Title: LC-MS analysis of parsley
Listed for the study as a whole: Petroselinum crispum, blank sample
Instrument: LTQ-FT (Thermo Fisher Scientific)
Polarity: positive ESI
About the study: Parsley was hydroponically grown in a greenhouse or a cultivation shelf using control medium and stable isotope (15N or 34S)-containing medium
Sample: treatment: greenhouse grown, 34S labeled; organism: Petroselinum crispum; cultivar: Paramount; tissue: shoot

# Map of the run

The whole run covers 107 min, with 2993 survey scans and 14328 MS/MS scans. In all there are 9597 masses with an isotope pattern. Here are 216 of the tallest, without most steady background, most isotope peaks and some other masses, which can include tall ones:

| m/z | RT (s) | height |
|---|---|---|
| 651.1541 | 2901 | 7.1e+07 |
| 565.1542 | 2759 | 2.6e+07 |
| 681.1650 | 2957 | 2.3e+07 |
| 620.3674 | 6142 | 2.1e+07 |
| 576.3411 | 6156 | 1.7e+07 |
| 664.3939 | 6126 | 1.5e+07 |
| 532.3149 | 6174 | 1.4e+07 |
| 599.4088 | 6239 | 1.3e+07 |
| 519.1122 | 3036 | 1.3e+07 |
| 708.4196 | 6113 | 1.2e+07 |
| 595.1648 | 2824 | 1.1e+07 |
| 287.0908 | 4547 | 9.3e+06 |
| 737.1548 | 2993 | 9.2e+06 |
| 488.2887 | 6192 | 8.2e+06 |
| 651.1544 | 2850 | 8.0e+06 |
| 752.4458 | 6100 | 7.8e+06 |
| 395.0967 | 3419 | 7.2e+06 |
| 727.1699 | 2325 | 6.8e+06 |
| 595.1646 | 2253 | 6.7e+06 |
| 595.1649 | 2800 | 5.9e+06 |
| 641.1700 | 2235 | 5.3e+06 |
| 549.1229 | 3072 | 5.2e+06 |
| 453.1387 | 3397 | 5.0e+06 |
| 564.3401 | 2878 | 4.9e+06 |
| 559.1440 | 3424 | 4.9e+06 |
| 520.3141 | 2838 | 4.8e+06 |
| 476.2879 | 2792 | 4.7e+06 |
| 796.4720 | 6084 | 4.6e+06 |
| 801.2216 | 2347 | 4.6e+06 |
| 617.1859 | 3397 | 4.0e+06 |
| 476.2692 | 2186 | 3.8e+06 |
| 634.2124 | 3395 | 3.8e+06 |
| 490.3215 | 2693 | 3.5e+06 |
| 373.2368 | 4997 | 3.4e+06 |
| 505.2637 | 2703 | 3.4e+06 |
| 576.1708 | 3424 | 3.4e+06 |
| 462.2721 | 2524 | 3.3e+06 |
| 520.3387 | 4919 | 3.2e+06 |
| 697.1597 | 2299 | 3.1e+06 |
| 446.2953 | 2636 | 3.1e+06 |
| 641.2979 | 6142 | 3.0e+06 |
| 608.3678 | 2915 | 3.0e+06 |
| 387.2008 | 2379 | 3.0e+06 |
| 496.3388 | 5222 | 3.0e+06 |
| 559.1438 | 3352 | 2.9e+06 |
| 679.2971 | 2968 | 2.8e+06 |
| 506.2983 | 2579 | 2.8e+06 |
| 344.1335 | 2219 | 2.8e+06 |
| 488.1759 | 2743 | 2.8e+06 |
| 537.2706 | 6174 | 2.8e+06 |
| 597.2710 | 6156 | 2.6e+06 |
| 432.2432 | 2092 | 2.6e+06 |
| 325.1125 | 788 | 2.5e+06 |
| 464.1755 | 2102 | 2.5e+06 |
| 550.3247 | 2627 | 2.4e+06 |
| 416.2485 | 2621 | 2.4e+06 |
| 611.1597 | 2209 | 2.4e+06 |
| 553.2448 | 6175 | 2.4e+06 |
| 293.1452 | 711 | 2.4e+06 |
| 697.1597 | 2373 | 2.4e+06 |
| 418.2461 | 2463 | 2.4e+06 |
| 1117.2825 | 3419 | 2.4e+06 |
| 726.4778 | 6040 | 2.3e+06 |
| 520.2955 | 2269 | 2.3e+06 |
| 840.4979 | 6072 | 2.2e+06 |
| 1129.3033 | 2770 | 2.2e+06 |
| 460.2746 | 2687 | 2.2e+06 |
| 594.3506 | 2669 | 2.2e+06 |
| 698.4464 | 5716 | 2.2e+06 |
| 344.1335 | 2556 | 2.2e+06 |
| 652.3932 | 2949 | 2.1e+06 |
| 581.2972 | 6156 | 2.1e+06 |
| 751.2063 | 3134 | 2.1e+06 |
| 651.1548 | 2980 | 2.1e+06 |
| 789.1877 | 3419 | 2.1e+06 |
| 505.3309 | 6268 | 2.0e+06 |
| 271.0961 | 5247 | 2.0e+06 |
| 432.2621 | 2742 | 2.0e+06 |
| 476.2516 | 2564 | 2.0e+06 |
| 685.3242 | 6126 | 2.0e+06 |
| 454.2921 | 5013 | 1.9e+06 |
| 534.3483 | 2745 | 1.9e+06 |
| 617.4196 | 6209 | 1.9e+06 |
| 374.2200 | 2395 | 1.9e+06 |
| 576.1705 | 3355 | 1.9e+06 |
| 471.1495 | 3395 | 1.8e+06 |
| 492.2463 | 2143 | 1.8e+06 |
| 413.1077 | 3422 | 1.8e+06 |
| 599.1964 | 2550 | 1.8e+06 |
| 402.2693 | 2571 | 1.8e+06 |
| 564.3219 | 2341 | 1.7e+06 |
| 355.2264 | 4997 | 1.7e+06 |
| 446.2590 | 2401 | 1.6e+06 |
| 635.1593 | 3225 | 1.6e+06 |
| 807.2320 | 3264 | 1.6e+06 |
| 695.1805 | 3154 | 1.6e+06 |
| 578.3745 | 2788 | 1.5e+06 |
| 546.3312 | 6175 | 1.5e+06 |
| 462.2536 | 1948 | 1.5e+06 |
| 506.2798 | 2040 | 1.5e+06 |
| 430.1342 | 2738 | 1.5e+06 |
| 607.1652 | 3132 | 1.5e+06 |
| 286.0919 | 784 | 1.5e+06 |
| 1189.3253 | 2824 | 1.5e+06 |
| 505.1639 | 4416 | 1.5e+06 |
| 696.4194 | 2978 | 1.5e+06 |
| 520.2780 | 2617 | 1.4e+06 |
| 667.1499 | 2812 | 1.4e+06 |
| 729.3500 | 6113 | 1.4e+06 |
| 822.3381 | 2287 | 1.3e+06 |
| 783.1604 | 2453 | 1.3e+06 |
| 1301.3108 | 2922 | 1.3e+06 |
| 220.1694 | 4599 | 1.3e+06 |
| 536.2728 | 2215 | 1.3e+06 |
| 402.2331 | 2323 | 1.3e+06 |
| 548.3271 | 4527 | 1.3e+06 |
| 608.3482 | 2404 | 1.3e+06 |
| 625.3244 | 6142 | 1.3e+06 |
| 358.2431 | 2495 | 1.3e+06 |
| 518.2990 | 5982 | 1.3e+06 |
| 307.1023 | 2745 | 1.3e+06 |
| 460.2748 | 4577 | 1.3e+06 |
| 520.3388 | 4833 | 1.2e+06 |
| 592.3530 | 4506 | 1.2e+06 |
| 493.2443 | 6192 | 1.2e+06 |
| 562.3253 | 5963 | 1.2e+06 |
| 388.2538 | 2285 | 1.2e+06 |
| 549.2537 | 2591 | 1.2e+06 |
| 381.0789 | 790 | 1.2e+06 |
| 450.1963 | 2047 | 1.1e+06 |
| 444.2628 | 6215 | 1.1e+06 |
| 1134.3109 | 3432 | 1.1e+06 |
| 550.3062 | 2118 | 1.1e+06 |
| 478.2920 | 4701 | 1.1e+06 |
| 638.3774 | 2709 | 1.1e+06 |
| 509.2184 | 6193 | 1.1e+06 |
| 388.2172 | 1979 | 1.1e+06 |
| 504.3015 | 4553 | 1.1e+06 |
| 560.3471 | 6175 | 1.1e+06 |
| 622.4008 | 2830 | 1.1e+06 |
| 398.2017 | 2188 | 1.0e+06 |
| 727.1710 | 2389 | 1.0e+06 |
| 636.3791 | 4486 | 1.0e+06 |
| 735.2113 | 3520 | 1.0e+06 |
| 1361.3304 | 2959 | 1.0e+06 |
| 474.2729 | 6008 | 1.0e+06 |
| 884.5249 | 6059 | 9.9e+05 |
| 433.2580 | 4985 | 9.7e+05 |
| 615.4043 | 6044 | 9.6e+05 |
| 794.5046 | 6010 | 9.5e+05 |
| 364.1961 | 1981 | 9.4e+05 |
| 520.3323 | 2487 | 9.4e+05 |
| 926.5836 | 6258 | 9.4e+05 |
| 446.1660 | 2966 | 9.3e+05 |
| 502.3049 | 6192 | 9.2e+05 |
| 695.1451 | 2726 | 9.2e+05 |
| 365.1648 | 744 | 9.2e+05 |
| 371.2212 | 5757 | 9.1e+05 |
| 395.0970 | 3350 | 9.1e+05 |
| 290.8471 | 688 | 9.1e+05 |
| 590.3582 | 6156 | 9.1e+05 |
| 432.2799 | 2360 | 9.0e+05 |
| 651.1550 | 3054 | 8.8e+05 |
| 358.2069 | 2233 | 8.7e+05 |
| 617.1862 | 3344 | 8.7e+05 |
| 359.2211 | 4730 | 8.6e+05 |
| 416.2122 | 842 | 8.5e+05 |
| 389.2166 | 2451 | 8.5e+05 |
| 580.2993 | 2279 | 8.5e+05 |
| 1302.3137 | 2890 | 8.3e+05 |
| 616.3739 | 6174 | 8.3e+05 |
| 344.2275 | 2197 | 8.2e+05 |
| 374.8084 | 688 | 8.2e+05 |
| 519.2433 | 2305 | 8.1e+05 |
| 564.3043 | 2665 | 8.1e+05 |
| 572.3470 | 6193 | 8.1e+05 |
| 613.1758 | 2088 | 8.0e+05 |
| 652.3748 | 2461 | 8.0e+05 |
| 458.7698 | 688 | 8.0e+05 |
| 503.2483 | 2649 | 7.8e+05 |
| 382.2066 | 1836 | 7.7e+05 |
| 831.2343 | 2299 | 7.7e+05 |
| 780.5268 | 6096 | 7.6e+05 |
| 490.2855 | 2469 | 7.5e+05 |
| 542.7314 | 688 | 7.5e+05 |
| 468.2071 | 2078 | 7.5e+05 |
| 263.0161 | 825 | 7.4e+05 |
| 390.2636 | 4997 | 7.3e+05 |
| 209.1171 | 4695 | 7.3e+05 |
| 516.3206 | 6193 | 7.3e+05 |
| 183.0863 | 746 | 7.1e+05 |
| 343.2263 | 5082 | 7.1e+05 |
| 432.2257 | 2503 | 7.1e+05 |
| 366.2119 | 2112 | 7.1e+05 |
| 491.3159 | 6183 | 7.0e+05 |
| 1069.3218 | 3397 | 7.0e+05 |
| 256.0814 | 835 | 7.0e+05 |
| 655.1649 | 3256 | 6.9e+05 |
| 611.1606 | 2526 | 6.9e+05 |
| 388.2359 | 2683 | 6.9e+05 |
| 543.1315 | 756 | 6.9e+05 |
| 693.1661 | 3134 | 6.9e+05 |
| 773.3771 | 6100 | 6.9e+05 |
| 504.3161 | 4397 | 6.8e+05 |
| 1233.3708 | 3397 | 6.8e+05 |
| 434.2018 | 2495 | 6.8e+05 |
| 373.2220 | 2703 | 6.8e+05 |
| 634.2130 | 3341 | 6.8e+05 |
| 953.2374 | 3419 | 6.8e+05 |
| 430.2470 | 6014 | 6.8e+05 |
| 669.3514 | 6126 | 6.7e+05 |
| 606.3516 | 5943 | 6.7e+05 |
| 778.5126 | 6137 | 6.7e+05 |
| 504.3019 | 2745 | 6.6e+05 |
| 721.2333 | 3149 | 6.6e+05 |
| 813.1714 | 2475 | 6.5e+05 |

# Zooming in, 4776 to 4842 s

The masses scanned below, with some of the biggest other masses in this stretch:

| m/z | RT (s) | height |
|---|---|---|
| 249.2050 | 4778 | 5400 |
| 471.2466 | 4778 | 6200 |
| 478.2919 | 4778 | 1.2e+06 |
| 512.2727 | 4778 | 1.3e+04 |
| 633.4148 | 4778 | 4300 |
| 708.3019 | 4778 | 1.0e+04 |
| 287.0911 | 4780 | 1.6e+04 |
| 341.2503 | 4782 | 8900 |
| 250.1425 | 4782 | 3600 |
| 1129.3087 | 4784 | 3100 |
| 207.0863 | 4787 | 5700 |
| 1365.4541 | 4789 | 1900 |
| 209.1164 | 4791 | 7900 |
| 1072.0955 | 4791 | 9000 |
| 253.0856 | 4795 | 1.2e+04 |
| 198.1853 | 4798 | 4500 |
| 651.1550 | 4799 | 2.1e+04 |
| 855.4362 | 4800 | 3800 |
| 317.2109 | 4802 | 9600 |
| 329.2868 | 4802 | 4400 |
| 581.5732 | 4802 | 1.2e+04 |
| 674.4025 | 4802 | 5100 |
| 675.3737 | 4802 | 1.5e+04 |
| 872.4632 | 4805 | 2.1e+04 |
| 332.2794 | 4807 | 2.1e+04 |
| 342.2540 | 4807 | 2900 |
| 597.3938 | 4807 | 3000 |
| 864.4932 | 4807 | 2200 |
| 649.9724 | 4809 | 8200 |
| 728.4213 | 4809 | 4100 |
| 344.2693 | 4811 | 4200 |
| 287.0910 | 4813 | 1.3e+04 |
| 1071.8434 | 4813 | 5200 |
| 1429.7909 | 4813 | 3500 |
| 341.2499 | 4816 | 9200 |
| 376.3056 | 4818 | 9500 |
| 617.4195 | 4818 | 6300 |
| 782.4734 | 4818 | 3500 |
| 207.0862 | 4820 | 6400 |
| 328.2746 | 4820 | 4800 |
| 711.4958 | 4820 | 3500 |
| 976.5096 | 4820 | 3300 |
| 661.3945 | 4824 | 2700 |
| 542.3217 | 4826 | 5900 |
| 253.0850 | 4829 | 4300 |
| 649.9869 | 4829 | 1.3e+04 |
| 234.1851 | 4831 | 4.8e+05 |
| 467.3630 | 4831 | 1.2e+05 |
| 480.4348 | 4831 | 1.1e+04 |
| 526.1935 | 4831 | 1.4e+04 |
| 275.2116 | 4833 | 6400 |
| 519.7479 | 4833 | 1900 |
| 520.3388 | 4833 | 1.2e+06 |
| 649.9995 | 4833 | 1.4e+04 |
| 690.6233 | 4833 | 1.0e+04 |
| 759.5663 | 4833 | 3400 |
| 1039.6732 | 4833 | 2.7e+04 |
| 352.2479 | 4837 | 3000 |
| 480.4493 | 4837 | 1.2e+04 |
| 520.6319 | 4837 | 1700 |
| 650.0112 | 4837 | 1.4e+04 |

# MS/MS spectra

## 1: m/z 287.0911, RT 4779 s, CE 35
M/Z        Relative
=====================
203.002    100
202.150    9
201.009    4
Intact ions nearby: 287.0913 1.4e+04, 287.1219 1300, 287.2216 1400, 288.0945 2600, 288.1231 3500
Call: Ion formula C16H15O5+; adduct and structure open. This scan alone may not settle the call. Some main peaks are unassigned, so the spectrum may be mixed.

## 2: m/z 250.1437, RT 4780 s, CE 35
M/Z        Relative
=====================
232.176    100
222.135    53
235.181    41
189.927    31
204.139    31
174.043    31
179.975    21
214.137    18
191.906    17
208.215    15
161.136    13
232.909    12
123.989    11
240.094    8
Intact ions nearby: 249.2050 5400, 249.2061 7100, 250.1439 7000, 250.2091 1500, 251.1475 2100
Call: Ion formula probably C14H20NO3+. Some main peaks are unassigned, so the spectrum may be mixed.

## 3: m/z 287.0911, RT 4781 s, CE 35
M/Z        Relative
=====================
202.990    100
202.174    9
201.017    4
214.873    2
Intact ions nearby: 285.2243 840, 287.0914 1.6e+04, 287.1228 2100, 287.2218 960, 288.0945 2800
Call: Ion formula C16H15O5+; adduct and structure open. This scan alone may not settle the call. Some main peaks are unassigned, so the spectrum may be mixed.

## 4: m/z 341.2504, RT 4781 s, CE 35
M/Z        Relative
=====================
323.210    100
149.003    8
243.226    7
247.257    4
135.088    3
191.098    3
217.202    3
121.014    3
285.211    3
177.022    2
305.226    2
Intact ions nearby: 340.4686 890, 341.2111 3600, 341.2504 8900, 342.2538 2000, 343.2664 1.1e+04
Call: Ion formula probably C20H37O2S+. This scan alone may not settle the call. Some main peaks are unassigned, so the spectrum may be mixed.

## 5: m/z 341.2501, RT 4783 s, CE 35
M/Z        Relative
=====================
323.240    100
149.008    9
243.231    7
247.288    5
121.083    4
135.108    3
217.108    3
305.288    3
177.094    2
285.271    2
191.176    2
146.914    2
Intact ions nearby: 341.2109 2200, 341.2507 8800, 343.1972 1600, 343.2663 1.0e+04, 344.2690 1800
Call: Ion formula probably C20H37O2S+. This scan alone may not settle the call.
Chance of each structure for C20H36O2S [M+H]+: 2-[(9Z,12Z)-octadeca-9,12-dienyl]sulfanylacetic acid, CCCCCC=CCC=CCCCCCCCCSCC(=O)O, p=11% | none of these, p=89%
Assigned peaks: 243.231 C15H31O2+ (loss of C5H6S) | 323.240 C20H35OS+ (loss of H2O)

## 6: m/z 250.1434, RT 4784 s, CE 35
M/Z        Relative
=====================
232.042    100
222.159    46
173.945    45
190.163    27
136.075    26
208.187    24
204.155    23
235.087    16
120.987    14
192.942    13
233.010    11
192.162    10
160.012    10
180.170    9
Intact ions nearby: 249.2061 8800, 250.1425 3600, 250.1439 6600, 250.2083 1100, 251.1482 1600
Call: Ion formula probably C14H20NO3+. This scan alone may not settle the call. Some main peaks are unassigned, so the spectrum may be mixed.

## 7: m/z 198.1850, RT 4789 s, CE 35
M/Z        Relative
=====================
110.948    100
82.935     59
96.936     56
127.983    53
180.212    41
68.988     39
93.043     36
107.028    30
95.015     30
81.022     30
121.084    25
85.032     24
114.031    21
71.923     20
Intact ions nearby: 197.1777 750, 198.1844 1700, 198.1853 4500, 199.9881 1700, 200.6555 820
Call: Ion formula probably C12H24NO+. Some main peaks are unassigned, so the spectrum may be mixed.

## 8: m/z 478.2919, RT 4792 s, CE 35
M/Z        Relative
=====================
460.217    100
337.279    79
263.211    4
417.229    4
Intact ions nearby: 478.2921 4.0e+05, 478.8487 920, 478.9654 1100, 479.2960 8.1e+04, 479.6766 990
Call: Ion formula probably C23H45NO7P+. This scan alone may not settle the call. Some main peaks are unassigned, so the spectrum may be mixed.

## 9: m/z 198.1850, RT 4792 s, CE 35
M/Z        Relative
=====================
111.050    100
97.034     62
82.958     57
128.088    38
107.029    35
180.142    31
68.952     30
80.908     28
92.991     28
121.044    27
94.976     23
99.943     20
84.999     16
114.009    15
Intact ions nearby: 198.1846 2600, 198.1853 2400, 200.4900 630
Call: Ion formula probably C12H24NO+. Some main peaks are unassigned, so the spectrum may be mixed.

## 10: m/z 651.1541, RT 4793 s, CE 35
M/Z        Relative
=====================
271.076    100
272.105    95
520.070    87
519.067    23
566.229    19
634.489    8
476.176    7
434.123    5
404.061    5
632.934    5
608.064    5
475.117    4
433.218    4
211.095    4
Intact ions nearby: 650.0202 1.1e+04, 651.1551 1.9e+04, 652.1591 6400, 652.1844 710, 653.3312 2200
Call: Ion formula C29H31O17+; adduct and structure open. This scan alone may not settle the call.
Assigned peaks: 271.076 C19H11O2+ | 272.105 C16H16O4+• | 520.070 C19H20O17+•

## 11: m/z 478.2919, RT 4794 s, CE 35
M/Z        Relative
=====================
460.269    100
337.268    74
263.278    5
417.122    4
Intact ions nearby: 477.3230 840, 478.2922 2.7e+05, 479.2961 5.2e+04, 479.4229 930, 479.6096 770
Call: Ion formula probably C23H45NO7P+. This scan alone may not settle the call. Some main peaks are unassigned, so the spectrum may be mixed.

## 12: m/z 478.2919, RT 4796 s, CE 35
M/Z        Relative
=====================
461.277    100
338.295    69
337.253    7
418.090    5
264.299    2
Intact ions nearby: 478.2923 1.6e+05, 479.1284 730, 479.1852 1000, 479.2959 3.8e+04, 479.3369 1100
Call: Ion formula probably C23H45NO7P+. This scan alone may not settle the call. Some main peaks are unassigned, so the spectrum may be mixed.

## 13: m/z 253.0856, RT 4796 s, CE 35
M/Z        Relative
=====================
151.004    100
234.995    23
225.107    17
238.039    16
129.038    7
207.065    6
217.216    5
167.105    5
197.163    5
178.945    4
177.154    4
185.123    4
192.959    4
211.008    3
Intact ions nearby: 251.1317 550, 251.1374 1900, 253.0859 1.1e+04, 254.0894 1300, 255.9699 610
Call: Ion formula probably C16H13O3+. This scan alone may not settle the call. Some main peaks are unassigned, so the spectrum may be mixed.

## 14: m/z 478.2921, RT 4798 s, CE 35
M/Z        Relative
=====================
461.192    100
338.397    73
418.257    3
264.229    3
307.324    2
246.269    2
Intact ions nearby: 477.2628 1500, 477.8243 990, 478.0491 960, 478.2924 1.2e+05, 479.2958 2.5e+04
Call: Ion formula probably C23H45NO7P+. This scan alone may not settle the call. Some main peaks are unassigned, so the spectrum may be mixed.

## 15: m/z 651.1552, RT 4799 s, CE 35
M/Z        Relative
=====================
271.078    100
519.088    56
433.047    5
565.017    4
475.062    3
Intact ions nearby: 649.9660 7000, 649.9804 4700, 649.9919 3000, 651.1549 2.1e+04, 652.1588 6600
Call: Ion formula C29H31O17+; adduct and structure open. This scan alone may not settle the call.

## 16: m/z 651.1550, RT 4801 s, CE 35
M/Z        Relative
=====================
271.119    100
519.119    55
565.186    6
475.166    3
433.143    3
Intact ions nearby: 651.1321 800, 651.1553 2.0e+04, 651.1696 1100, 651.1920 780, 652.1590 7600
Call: Ion formula C29H31O17+; adduct and structure open. This scan alone may not settle the call.

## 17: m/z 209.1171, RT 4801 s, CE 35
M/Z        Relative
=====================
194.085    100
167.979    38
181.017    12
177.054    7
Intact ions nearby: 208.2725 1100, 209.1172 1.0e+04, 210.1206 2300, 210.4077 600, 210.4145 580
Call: Ion formula probably C12H17O3+. Some main peaks are unassigned, so the spectrum may be mixed.

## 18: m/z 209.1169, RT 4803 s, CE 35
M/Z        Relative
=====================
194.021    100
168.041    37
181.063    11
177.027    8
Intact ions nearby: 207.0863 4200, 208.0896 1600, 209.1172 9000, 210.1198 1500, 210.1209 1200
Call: Ion formula C12H17O3+; adduct and structure open. This scan alone may not settle the call. Some main peaks are unassigned, so the spectrum may be mixed.

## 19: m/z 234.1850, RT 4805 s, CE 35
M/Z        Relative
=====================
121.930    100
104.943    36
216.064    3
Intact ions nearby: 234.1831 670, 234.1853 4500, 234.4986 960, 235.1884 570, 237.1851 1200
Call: Ion formula C15H24NO+; adduct and structure open. This scan alone may not settle the call. Some main peaks are unassigned, so the spectrum may be mixed.

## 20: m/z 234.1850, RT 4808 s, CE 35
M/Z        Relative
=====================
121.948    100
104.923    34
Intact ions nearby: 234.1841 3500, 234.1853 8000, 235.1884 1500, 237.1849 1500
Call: Ion formula C15H24NO+; adduct and structure open. This scan alone may not settle the call. Some main peaks are unassigned, so the spectrum may be mixed.

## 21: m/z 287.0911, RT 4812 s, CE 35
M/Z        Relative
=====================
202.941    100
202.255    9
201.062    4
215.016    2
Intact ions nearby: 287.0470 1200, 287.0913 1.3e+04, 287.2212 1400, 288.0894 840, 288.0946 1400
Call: Ion formula C16H15O5+; adduct and structure open. This scan alone may not settle the call. Some main peaks are unassigned, so the spectrum may be mixed.

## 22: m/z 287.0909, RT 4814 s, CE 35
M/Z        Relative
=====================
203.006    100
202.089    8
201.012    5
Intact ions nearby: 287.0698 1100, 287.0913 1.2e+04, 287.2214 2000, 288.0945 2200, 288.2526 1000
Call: Ion formula C16H15O5+; adduct and structure open. This scan alone may not settle the call. Some main peaks are unassigned, so the spectrum may be mixed.

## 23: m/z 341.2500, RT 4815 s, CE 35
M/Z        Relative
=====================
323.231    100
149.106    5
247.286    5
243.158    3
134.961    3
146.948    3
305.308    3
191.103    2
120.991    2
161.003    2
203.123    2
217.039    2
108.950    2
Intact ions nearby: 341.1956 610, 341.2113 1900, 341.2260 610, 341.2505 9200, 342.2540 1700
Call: Ion formula probably C20H37O2S+. This scan alone may not settle the call. Some main peaks are unassigned, so the spectrum may be mixed.

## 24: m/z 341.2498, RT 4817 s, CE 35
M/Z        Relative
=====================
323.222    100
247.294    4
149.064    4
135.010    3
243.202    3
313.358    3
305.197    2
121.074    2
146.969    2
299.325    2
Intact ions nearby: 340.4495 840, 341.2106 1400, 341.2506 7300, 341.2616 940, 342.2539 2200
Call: Ion formula probably C20H37O2S+. This scan alone may not settle the call. Some main peaks are unassigned, so the spectrum may be mixed.

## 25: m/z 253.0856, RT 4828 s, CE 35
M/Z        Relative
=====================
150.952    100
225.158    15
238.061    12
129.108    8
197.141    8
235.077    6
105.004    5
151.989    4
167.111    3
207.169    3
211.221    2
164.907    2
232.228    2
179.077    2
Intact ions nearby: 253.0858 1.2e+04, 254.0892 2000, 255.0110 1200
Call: Ion formula probably C16H13O3+. This scan alone may not settle the call. Some main peaks are unassigned, so the spectrum may be mixed.

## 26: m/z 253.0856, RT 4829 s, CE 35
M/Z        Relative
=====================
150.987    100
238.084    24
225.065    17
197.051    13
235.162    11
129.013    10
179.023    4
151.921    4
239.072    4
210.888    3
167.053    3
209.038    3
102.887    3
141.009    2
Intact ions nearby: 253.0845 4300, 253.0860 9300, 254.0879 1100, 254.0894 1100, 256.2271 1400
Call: Ion formula probably C16H13O3+. This scan alone may not settle the call. Some main peaks are unassigned, so the spectrum may be mixed.

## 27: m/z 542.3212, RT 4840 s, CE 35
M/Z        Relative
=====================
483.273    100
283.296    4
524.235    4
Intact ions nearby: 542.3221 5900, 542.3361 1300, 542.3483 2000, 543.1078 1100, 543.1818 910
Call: A weak lead: LPC 18:2, C26H50NO7P, [M+Na]+. Another ion of the same compound would help confirm this.

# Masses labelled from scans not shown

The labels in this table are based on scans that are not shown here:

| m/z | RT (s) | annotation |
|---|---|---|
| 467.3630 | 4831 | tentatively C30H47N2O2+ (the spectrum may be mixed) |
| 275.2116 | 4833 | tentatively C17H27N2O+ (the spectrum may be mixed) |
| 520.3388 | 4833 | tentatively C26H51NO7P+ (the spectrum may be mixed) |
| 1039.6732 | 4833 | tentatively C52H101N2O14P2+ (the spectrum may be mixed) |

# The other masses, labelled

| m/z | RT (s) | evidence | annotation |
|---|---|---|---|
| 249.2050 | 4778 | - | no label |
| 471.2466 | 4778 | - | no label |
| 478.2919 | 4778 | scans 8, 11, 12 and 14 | tentatively C23H45NO7P+ (the spectrum may be mixed) |
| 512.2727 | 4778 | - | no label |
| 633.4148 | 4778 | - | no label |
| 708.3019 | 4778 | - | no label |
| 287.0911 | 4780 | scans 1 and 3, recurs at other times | probably C16H15O5+ (the spectrum may be mixed) (perhaps background, or a peak's tail) |
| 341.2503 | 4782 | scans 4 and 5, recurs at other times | tentatively C20H37O2S+ (the spectrum may be mixed) (perhaps background, or a peak's tail) |
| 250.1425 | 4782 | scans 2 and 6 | tentatively C14H20NO3+ (the spectrum may be mixed) |
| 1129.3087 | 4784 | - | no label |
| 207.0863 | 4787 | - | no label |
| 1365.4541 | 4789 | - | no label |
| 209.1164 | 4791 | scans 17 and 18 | tentatively C12H17O3+ (the spectrum may be mixed) |
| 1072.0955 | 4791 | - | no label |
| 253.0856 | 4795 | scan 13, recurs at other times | tentatively C16H13O3+ (the spectrum may be mixed) (perhaps background, or a peak's tail) |
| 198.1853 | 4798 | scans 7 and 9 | tentatively C12H24NO+ (the spectrum may be mixed) |
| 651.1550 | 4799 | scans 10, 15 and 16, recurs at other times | probably C29H31O17+ (perhaps background, or a peak's tail) |
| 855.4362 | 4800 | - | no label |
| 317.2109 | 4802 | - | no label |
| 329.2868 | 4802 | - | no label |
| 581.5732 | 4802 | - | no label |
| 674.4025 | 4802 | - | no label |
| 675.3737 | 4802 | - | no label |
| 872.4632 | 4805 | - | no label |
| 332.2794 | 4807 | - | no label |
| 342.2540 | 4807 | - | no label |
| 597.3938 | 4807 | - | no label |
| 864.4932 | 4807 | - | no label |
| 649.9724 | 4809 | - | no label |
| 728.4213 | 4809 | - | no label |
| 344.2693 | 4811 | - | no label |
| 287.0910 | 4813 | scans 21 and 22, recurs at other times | probably C16H15O5+ (the spectrum may be mixed) (perhaps background, or a peak's tail) |
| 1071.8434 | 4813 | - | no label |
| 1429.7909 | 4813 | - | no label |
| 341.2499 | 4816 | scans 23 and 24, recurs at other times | tentatively C20H37O2S+ (the spectrum may be mixed) (perhaps background, or a peak's tail) |
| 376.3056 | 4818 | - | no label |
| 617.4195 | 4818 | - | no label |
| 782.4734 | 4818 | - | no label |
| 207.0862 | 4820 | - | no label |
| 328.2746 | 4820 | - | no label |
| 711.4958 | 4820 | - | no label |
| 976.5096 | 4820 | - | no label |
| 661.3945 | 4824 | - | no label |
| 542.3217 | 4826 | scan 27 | tentatively LPC 18:2, C26H50NO7P [M+Na]+ |
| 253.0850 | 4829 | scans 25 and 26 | tentatively C16H13O3+ (the spectrum may be mixed) |
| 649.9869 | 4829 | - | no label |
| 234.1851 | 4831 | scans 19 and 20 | probably C15H24NO+ (the spectrum may be mixed) |
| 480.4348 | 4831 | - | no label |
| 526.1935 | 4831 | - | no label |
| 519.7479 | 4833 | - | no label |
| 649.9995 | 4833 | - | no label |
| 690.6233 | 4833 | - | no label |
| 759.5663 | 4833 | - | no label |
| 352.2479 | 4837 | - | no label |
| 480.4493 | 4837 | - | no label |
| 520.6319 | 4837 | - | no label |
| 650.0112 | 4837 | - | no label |